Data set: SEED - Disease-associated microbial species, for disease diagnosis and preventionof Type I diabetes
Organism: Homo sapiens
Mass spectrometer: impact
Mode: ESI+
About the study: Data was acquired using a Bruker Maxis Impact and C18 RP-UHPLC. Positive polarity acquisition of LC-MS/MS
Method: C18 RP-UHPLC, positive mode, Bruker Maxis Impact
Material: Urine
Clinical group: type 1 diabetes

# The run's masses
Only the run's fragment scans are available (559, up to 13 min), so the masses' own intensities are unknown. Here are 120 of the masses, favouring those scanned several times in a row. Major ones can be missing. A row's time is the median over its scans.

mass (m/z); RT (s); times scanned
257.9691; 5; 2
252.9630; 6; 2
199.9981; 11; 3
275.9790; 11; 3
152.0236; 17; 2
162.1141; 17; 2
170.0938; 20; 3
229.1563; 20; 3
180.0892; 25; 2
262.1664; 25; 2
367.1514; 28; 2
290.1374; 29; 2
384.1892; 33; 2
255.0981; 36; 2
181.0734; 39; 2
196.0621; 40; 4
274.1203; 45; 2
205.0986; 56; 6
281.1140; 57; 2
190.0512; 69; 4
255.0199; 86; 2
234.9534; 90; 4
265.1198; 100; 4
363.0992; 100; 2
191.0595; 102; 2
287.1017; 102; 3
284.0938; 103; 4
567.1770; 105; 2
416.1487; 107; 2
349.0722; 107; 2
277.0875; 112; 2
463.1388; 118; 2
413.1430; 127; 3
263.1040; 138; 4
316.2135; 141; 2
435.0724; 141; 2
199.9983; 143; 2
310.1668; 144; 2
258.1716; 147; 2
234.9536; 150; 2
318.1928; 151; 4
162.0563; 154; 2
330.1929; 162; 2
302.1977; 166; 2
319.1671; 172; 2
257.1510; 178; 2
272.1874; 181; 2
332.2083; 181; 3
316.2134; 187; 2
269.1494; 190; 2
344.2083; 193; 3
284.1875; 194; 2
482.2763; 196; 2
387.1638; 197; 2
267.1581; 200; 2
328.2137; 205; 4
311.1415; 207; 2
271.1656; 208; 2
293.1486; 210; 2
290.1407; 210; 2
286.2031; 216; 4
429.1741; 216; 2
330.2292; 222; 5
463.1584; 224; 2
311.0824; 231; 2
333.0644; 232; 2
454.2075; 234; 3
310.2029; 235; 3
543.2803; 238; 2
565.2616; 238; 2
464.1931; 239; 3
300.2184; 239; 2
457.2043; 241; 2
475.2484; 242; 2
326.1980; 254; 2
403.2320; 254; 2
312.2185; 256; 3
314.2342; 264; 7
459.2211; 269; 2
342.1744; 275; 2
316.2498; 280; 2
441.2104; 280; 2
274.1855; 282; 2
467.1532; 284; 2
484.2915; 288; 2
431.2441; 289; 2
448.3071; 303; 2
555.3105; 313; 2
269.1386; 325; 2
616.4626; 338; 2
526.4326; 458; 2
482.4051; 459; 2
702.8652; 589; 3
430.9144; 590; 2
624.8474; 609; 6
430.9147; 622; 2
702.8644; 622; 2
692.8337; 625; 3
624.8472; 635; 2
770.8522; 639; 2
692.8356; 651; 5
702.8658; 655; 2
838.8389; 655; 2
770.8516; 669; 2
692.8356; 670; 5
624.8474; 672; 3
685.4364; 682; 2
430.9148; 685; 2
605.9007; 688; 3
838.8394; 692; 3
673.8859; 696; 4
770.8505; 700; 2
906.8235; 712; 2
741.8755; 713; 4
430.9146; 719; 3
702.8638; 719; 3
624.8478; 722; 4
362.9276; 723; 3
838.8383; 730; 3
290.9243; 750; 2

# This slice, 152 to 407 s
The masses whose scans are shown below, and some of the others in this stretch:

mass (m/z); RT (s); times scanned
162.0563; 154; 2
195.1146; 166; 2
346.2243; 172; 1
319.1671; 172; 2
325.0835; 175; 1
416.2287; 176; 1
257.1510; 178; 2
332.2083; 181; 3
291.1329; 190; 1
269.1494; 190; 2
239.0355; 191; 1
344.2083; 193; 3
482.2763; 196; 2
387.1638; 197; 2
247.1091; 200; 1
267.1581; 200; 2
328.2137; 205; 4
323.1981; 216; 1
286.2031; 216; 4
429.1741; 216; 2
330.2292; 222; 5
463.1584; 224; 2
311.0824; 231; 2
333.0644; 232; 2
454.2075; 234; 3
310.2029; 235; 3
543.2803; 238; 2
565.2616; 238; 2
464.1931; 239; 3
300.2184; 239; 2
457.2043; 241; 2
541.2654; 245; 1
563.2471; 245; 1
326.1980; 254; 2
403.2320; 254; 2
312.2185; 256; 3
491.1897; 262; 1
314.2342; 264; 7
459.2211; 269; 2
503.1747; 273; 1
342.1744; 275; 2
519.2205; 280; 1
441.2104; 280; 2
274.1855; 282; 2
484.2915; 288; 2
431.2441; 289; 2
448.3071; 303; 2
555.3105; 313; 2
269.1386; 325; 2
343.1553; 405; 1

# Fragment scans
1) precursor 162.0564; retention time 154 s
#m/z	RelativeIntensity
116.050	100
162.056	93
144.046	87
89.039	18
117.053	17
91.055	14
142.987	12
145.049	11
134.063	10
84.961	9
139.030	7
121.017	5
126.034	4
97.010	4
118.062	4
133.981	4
C9H8NO2+; most likely C9H7NO2 as [M+H]+. No structure assigned. Estimated probability 0.96.
Annotated peaks:
m/z 89.039 C7H5+ loss of C2H3NO2
m/z 91.055 C7H7+ loss of C2HNO2
m/z 116.050 C8H6N+ loss of CH2O2
m/z 144.046 C9H6NO+ loss of H2O
m/z 162.056 C9H8NO2+ precursor

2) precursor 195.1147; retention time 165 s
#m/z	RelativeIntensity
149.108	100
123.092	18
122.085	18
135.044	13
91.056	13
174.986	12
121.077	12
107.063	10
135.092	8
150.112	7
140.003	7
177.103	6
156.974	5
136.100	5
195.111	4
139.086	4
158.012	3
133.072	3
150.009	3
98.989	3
C10H15N2O2+; most likely C10H14N2O2 as [M+H]+. No structure assigned. Estimated probability 0.93.
Annotated peaks:
m/z 91.056 C7H7+
m/z 121.077 C7H9N2+ loss of C3H6O2
m/z 122.085 C7H10N2+•
m/z 123.092 C7H11N2+ loss of C3H4O2
m/z 135.044 C8H7O2+ loss of C2H8N2
m/z 135.092 C8H11N2+ loss of C2H4O2
m/z 149.108 C9H13N2+ loss of CH2O2
m/z 177.103 C10H13N2O+ loss of H2O
Candidates for C10H14N2O2 [M+H]+, with the chance of each:
4-(5,6-dimethylpyrazin-2-yl)butanoic acid, Cc1ncc(CCCC(=O)O)nc1C 0.10
Cc1cnc(C)c(CCCC(=O)O)n1 (in silico) 0.07
Cc1cnc(CCCC(=O)O)c(C)n1 (in silico) 0.04
not listed 0.79

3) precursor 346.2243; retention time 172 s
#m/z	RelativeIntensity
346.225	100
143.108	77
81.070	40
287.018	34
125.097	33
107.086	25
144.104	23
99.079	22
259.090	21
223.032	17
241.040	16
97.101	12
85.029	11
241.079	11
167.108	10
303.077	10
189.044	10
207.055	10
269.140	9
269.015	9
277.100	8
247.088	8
Ion formula probably C17H32NO6+. The call may need more than this one scan. Estimated probability 0.72.
Annotated peaks:
m/z 81.070 C6H9+
m/z 85.029 C4H5O2+
m/z 97.101 C7H13+
m/z 107.086 C8H11+
m/z 125.097 C8H13O+
m/z 143.108 C8H15O2+
m/z 144.104 C7H14NO2+
m/z 167.108 C10H15O2+
m/z 269.140 C14H21O5+
m/z 346.225 C17H32NO6+ precursor

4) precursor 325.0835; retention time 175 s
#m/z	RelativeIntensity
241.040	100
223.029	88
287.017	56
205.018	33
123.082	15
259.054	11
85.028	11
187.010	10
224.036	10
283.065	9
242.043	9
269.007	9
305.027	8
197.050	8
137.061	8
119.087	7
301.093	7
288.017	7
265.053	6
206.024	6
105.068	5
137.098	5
Fragments with one fitting formula: 137.098 C9H13O+, 123.082 C8H11O+, 119.087 C9H11+, 85.028 C4H5O2+.

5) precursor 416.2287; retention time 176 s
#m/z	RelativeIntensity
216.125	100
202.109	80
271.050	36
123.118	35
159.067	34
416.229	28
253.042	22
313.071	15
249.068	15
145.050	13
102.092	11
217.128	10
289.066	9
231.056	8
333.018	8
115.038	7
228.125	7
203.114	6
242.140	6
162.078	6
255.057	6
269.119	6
Ion formula probably C20H34NO8+. Estimated probability 0.51.
Annotated peaks:
m/z 102.092 C5H12NO+
m/z 123.118 C9H15+
m/z 145.050 C6H9O4+
m/z 159.067 C7H11O4+
m/z 162.078 C6H12NO4+
m/z 202.109 C9H16NO4+
m/z 216.125 C10H18NO4+
m/z 228.125 C11H18NO4+
m/z 242.140 C12H20NO4+
m/z 269.119 C17H17O3+
m/z 416.229 C20H34NO8+ precursor

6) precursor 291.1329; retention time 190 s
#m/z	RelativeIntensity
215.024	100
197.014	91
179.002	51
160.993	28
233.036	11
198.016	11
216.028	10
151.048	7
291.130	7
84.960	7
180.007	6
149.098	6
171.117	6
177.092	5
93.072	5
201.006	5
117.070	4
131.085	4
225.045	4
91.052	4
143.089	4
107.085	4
Composition C13H20N2NaO4+; not identified further. This ion alone may not settle the call. Much of the strong signal is not assigned to this ion.

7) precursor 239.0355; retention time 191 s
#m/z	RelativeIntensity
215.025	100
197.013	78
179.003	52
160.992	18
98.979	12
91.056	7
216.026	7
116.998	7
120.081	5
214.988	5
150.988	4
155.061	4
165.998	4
Not annotated.

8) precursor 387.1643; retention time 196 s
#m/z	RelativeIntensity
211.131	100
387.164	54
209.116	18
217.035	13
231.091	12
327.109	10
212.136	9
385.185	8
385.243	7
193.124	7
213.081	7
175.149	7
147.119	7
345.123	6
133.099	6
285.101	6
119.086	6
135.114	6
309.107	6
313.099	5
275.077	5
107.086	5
C16H28NaO9+; most likely C16H28O9 as [M+Na]+. No structure assigned. A better scan would help confirm this. Estimated probability 0.79.
Annotated peaks:
m/z 107.086 C8H11+
m/z 119.086 C9H11+
m/z 147.119 C11H15+
m/z 175.149 C13H19+
m/z 193.124 C12H17O2+
m/z 209.116 C10H18NaO3+
m/z 211.131 C10H20NaO3+
m/z 285.101 C13H17O7+
m/z 327.109 C13H20NaO8+ loss of C3H8O
m/z 387.164 C16H28NaO9+ precursor

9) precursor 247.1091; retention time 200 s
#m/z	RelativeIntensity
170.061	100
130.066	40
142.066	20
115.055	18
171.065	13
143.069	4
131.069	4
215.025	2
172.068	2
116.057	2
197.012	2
Composition C13H15N2O3+; not identified further. Estimated probability 0.98.
Annotated peaks:
m/z 115.055 C9H7+
m/z 130.066 C9H8N+
m/z 142.066 C10H8N+
m/z 170.061 C11H8NO+ loss of C2H7NO2

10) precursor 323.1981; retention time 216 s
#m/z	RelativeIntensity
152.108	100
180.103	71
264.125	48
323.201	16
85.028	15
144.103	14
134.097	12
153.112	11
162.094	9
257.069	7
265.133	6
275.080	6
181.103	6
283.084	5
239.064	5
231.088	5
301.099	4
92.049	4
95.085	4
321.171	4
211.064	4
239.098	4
C17H27N2O4+; most likely C17H26N2O4 as [M+H]+. No structure assigned. Estimated probability 0.90.
Annotated peaks:
m/z 85.028 C4H5O2+
m/z 92.049 C6H6N+
m/z 95.085 C7H11+
m/z 134.097 C9H12N+
m/z 144.103 C7H14NO2+
m/z 152.108 C9H14NO+
m/z 180.103 C10H14NO2+
m/z 181.103 C14H13+
m/z 264.125 C14H18NO4+ loss of C3H9N
m/z 323.201 C17H27N2O4+ precursor
Candidates for C17H26N2O4 [M+H]+, with the chance of each:
CCCCc1ccc(C(=O)OC(CC(=O)[O-])C[N+](C)(C)C)nc1 (in silico) 0.21
not listed 0.79

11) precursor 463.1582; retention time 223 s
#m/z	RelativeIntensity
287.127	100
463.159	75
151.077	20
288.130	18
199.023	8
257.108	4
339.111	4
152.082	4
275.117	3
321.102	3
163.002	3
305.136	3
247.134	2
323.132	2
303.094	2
C21H28NaO10+; most likely C21H28O10 as [M+Na]+. No structure assigned. Estimated probability 0.94.
Annotated peaks:
m/z 151.077 C9H11O2+
m/z 199.023 C6H8NaO6+
m/z 287.127 C15H20NaO4+
m/z 463.159 C21H28NaO10+ precursor
Candidates for C21H28O10 [M+Na]+, with the chance of each:
gamma-CEHC glucuronide, Cc1c(OC2OC(C(=O)O)C(O)C(O)C2O)cc2c(c1C)OC(C)(CCC(=O)O)CC2 0.44
not listed 0.56

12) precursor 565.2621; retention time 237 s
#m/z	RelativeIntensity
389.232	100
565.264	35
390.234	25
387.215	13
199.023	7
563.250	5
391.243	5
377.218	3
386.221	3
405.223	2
C27H42NaO11+; most likely C27H42O11 as [M+Na]+. No structure assigned. Estimated probability 0.97.
Annotated peaks:
m/z 199.023 C6H8NaO6+
m/z 387.215 C21H32NaO5+
m/z 389.232 C21H34NaO5+
m/z 565.264 C27H42NaO11+ precursor
Candidates for C27H42O11 [M+Na]+, with the chance of each:
Cortolone-3-glucuronide, CC12CC(OC3OC(C(=O)O)C(O)C(O)C3O)CCC1CCC1C2C(=O)CC2(C)C1CCC2(O)C(O)CO 0.21
CC12CCC(O)CC1CCC1C2C(O)CC2(C)C1CCC2(O)C(=O)COC1OC(C(=O)O)C(O)C(O)C1O 0.11
CC12CCC(OC3OC(C(=O)O)C(O)C(O)C3O)CC1CCC1C2C(O)CC2(C)C1CCC2(O)C(=O)CO 0.08
CC12CC(=O)C(OC3OC(C(=O)O)C(O)C(O)C3O)CC1CCC1C2C(O)CC2(C)C1CCC2(O)CCO 0.05
not listed 0.55

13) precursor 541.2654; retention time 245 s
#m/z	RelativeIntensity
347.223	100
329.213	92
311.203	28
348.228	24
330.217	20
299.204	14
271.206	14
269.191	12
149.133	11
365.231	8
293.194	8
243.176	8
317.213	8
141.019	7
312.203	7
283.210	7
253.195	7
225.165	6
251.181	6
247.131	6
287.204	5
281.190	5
[M+H]+ of C27H40O11; a weak lead is CC12CCC(OC3OC(C(=O)O)C(O)C(O)C3O)CC1CCC1C2C(=O)CC2(C)C1CCC2(O)C(=O)CO or something close to it. Estimated probability 0.51.
Annotated peaks:
m/z 141.019 C6H5O4+
m/z 149.133 C11H17+
m/z 225.165 C17H21+
m/z 243.176 C17H23O+
m/z 251.181 C19H23+
m/z 253.195 C19H25+
m/z 269.191 C19H25O+
m/z 271.206 C19H27O+
m/z 281.190 C20H25O+
m/z 283.210 C20H27O+
m/z 287.204 C19H27O2+
m/z 293.194 C21H25O+
m/z 299.204 C20H27O2+
m/z 311.203 C21H27O2+
m/z 317.213 C20H29O3+
m/z 329.213 C21H29O3+
m/z 347.223 C21H31O4+
Candidates for C27H40O11 [M+H]+, with the chance of each:
CC12CCC(OC3OC(C(=O)O)C(O)C(O)C3O)CC1CCC1C2C(=O)CC2(C)C1CCC2(O)C(=O)CO 0.33
CC12CCC(O)CC1CCC1C2C(=O)CC2(C)C1CCC2(O)C(=O)COC1OC(C(=O)O)C(O)C(O)C1O 0.23
not listed 0.44

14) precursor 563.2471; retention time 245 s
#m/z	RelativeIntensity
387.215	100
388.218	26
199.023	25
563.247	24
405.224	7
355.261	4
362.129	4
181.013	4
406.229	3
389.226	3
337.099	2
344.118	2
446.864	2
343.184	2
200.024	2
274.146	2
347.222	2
Elutes with scan 13, and together they fit one molecule, C27H40O11, as [M+H]+ there and [M+Na]+ here. That would make the ion C27H40NaO11+.
Annotated peaks:
m/z 199.023 C6H8NaO6+
m/z 355.261 C22H36NaO2+
m/z 387.215 C21H32NaO5+
m/z 563.247 C27H40NaO11+ precursor
Candidates for C27H40O11 [M+Na]+, with the chance of each:
Tetrahydroaldosterone-3-glucuronide, CC12CCC(OC3OC(C(=O)O)C(O)C(O)C3O)CC1CCC1C2C2CC3(C(O)O2)C(C(=O)CO)CCC13 0.16
CC12CCC(O)CC1CCC1C2C(=O)CC2(C)C1CCC2(O)C(=O)COC1OC(C(=O)O)C(O)C(O)C1O 0.12
not listed 0.72

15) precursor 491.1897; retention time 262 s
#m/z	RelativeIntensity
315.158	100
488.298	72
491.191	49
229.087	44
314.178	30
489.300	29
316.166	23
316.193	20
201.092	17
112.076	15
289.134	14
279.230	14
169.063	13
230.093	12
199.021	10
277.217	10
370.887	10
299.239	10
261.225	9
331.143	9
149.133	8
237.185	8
Losses from the precursor: C6H8O6 to 315.158. Fragments with one fitting formula: 149.133 C11H17+.

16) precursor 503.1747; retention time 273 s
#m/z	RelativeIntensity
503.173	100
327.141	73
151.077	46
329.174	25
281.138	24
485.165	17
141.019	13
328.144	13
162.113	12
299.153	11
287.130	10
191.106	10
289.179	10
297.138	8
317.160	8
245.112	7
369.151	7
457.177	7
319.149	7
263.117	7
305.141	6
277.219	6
Losses from the precursor: H2O to 485.165, C6H8O6 to 327.141.

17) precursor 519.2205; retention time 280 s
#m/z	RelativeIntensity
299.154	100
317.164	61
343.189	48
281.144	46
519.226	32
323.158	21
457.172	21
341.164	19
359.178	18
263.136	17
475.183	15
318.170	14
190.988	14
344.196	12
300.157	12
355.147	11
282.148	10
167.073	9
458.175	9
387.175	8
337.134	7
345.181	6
Ion formula probably C25H36NaO10+. This ion alone may not settle the call. Much of the strong signal is not assigned to this ion.

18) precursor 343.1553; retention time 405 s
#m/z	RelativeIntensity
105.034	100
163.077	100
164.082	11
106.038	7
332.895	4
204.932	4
[M+H]+ of C20H22O5; probably Di(propylene glycol) dibenzoate, CC(COCC(C)OC(=O)c1ccccc1)OC(=O)c1ccccc1 or a near isomer. Estimated probability 0.84.
Annotated peaks:
m/z 105.034 C7H5O+
m/z 163.077 C10H11O2+
Candidates for C20H22O5 [M+H]+, with the chance of each:
Di(propylene glycol) dibenzoate, CC(COCC(C)OC(=O)c1ccccc1)OC(=O)c1ccccc1 0.30
2-(2-benzoyloxypropoxy)propyl benzoate, CC(COC(=O)c1ccccc1)OCC(C)OC(=O)c1ccccc1 0.11
3-(3-benzoyloxypropoxy)propyl benzoate, O=C(OCCCOCCCOC(=O)c1ccccc1)c1ccccc1 0.10
2-(1-benzoyloxypropan-2-yloxy)propyl benzoate, CC(COC(=O)c1ccccc1)OC(C)COC(=O)c1ccccc1 0.09
not listed 0.40

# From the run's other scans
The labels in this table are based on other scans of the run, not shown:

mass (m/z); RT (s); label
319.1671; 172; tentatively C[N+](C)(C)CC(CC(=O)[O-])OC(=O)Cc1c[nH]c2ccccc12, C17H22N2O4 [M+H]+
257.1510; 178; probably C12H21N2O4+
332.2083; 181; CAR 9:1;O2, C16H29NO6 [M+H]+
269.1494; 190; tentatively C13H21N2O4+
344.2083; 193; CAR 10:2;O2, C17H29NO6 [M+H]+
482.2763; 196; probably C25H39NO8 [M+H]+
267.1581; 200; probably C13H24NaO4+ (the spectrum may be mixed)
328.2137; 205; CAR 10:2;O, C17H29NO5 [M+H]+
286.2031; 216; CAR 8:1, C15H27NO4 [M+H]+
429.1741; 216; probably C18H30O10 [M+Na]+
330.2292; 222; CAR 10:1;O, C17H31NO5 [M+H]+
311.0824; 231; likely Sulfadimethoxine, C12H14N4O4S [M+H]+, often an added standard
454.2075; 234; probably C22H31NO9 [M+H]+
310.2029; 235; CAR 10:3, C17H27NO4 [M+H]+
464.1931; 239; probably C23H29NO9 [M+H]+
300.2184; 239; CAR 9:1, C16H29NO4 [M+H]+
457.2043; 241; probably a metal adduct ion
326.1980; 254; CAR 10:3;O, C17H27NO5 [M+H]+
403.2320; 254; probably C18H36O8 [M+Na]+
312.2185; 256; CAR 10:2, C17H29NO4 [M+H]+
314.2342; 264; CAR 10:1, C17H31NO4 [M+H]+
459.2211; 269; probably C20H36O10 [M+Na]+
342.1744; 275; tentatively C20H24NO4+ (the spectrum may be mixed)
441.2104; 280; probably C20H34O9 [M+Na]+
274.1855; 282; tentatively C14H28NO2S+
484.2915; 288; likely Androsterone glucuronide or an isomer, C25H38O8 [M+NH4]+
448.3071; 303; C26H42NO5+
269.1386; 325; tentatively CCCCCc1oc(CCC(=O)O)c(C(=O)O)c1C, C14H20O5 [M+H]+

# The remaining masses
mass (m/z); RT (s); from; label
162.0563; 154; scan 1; probably C9H7NO2 [M+H]+
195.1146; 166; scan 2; probably C10H14N2O2 [M+H]+
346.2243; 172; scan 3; tentatively C17H32NO6+
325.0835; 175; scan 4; no label
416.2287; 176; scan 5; tentatively C20H34NO8+
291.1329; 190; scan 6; probably C13H20N2NaO4+ (the spectrum may be mixed)
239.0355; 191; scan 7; no label
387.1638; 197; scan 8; probably C16H28O9 [M+Na]+
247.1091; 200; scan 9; C13H15N2O3+
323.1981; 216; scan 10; probably C17H26N2O4 [M+H]+
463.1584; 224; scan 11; probably C21H28O10 [M+Na]+
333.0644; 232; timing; probably [M+Na]+ of the molecule that gives 311.0824 (likely Sulfadimethoxine), often an added standard
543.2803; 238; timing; probably [M+H]+ of the molecule that gives 565.2616 (C27H42O11)
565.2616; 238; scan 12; probably C27H42O11 [M+Na]+
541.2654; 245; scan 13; tentatively CC12CCC(OC3OC(C(=O)O)C(O)C(O)C3O)CC1CCC1C2C(=O)CC2(C)C1CCC2(O)C(=O)CO or an isomer, C27H40O11 [M+H]+
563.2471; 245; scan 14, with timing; probably [M+Na]+ of the molecule that gives 541.2654 (C27H40O11)
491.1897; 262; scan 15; no label
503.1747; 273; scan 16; no label
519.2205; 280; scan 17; tentatively C25H36NaO10+ (the spectrum may be mixed)
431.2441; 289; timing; probably [M+H-2H2O]+ of the molecule that gives 484.2915 (likely Androsterone glucuronide or an isomer)
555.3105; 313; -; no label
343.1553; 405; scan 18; likely Di(propylene glycol) dibenzoate or an isomer, C20H22O5 [M+H]+, usually a lab contaminant

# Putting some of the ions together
- At 231 s, 2 masses probably come from one molecule, likely Sulfadimethoxine (C12H14N4O4S), often an added standard: 311.0824 [M+H]+ and 333.0644 [M+Na]+.
- At 238 s, 2 masses probably come from one molecule, C27H42O11: 565.2616 [M+Na]+ and 543.2803 [M+H]+.
- At 245 s, 2 masses probably come from one molecule, tentatively CC12CCC(OC3OC(C(=O)O)C(O)C(O)C3O)CC1CCC1C2C(=O)CC2(C)C1CCC2(O)C(=O)CO or an isomer (C27H40O11): 541.2654 [M+H]+ and 563.2471 [M+Na]+.
- At 288 s, 2 masses probably come from one molecule, likely Androsterone glucuronide or an isomer (C25H38O8): 484.2915 [M+NH4]+ and 431.2441 [M+H-2H2O]+.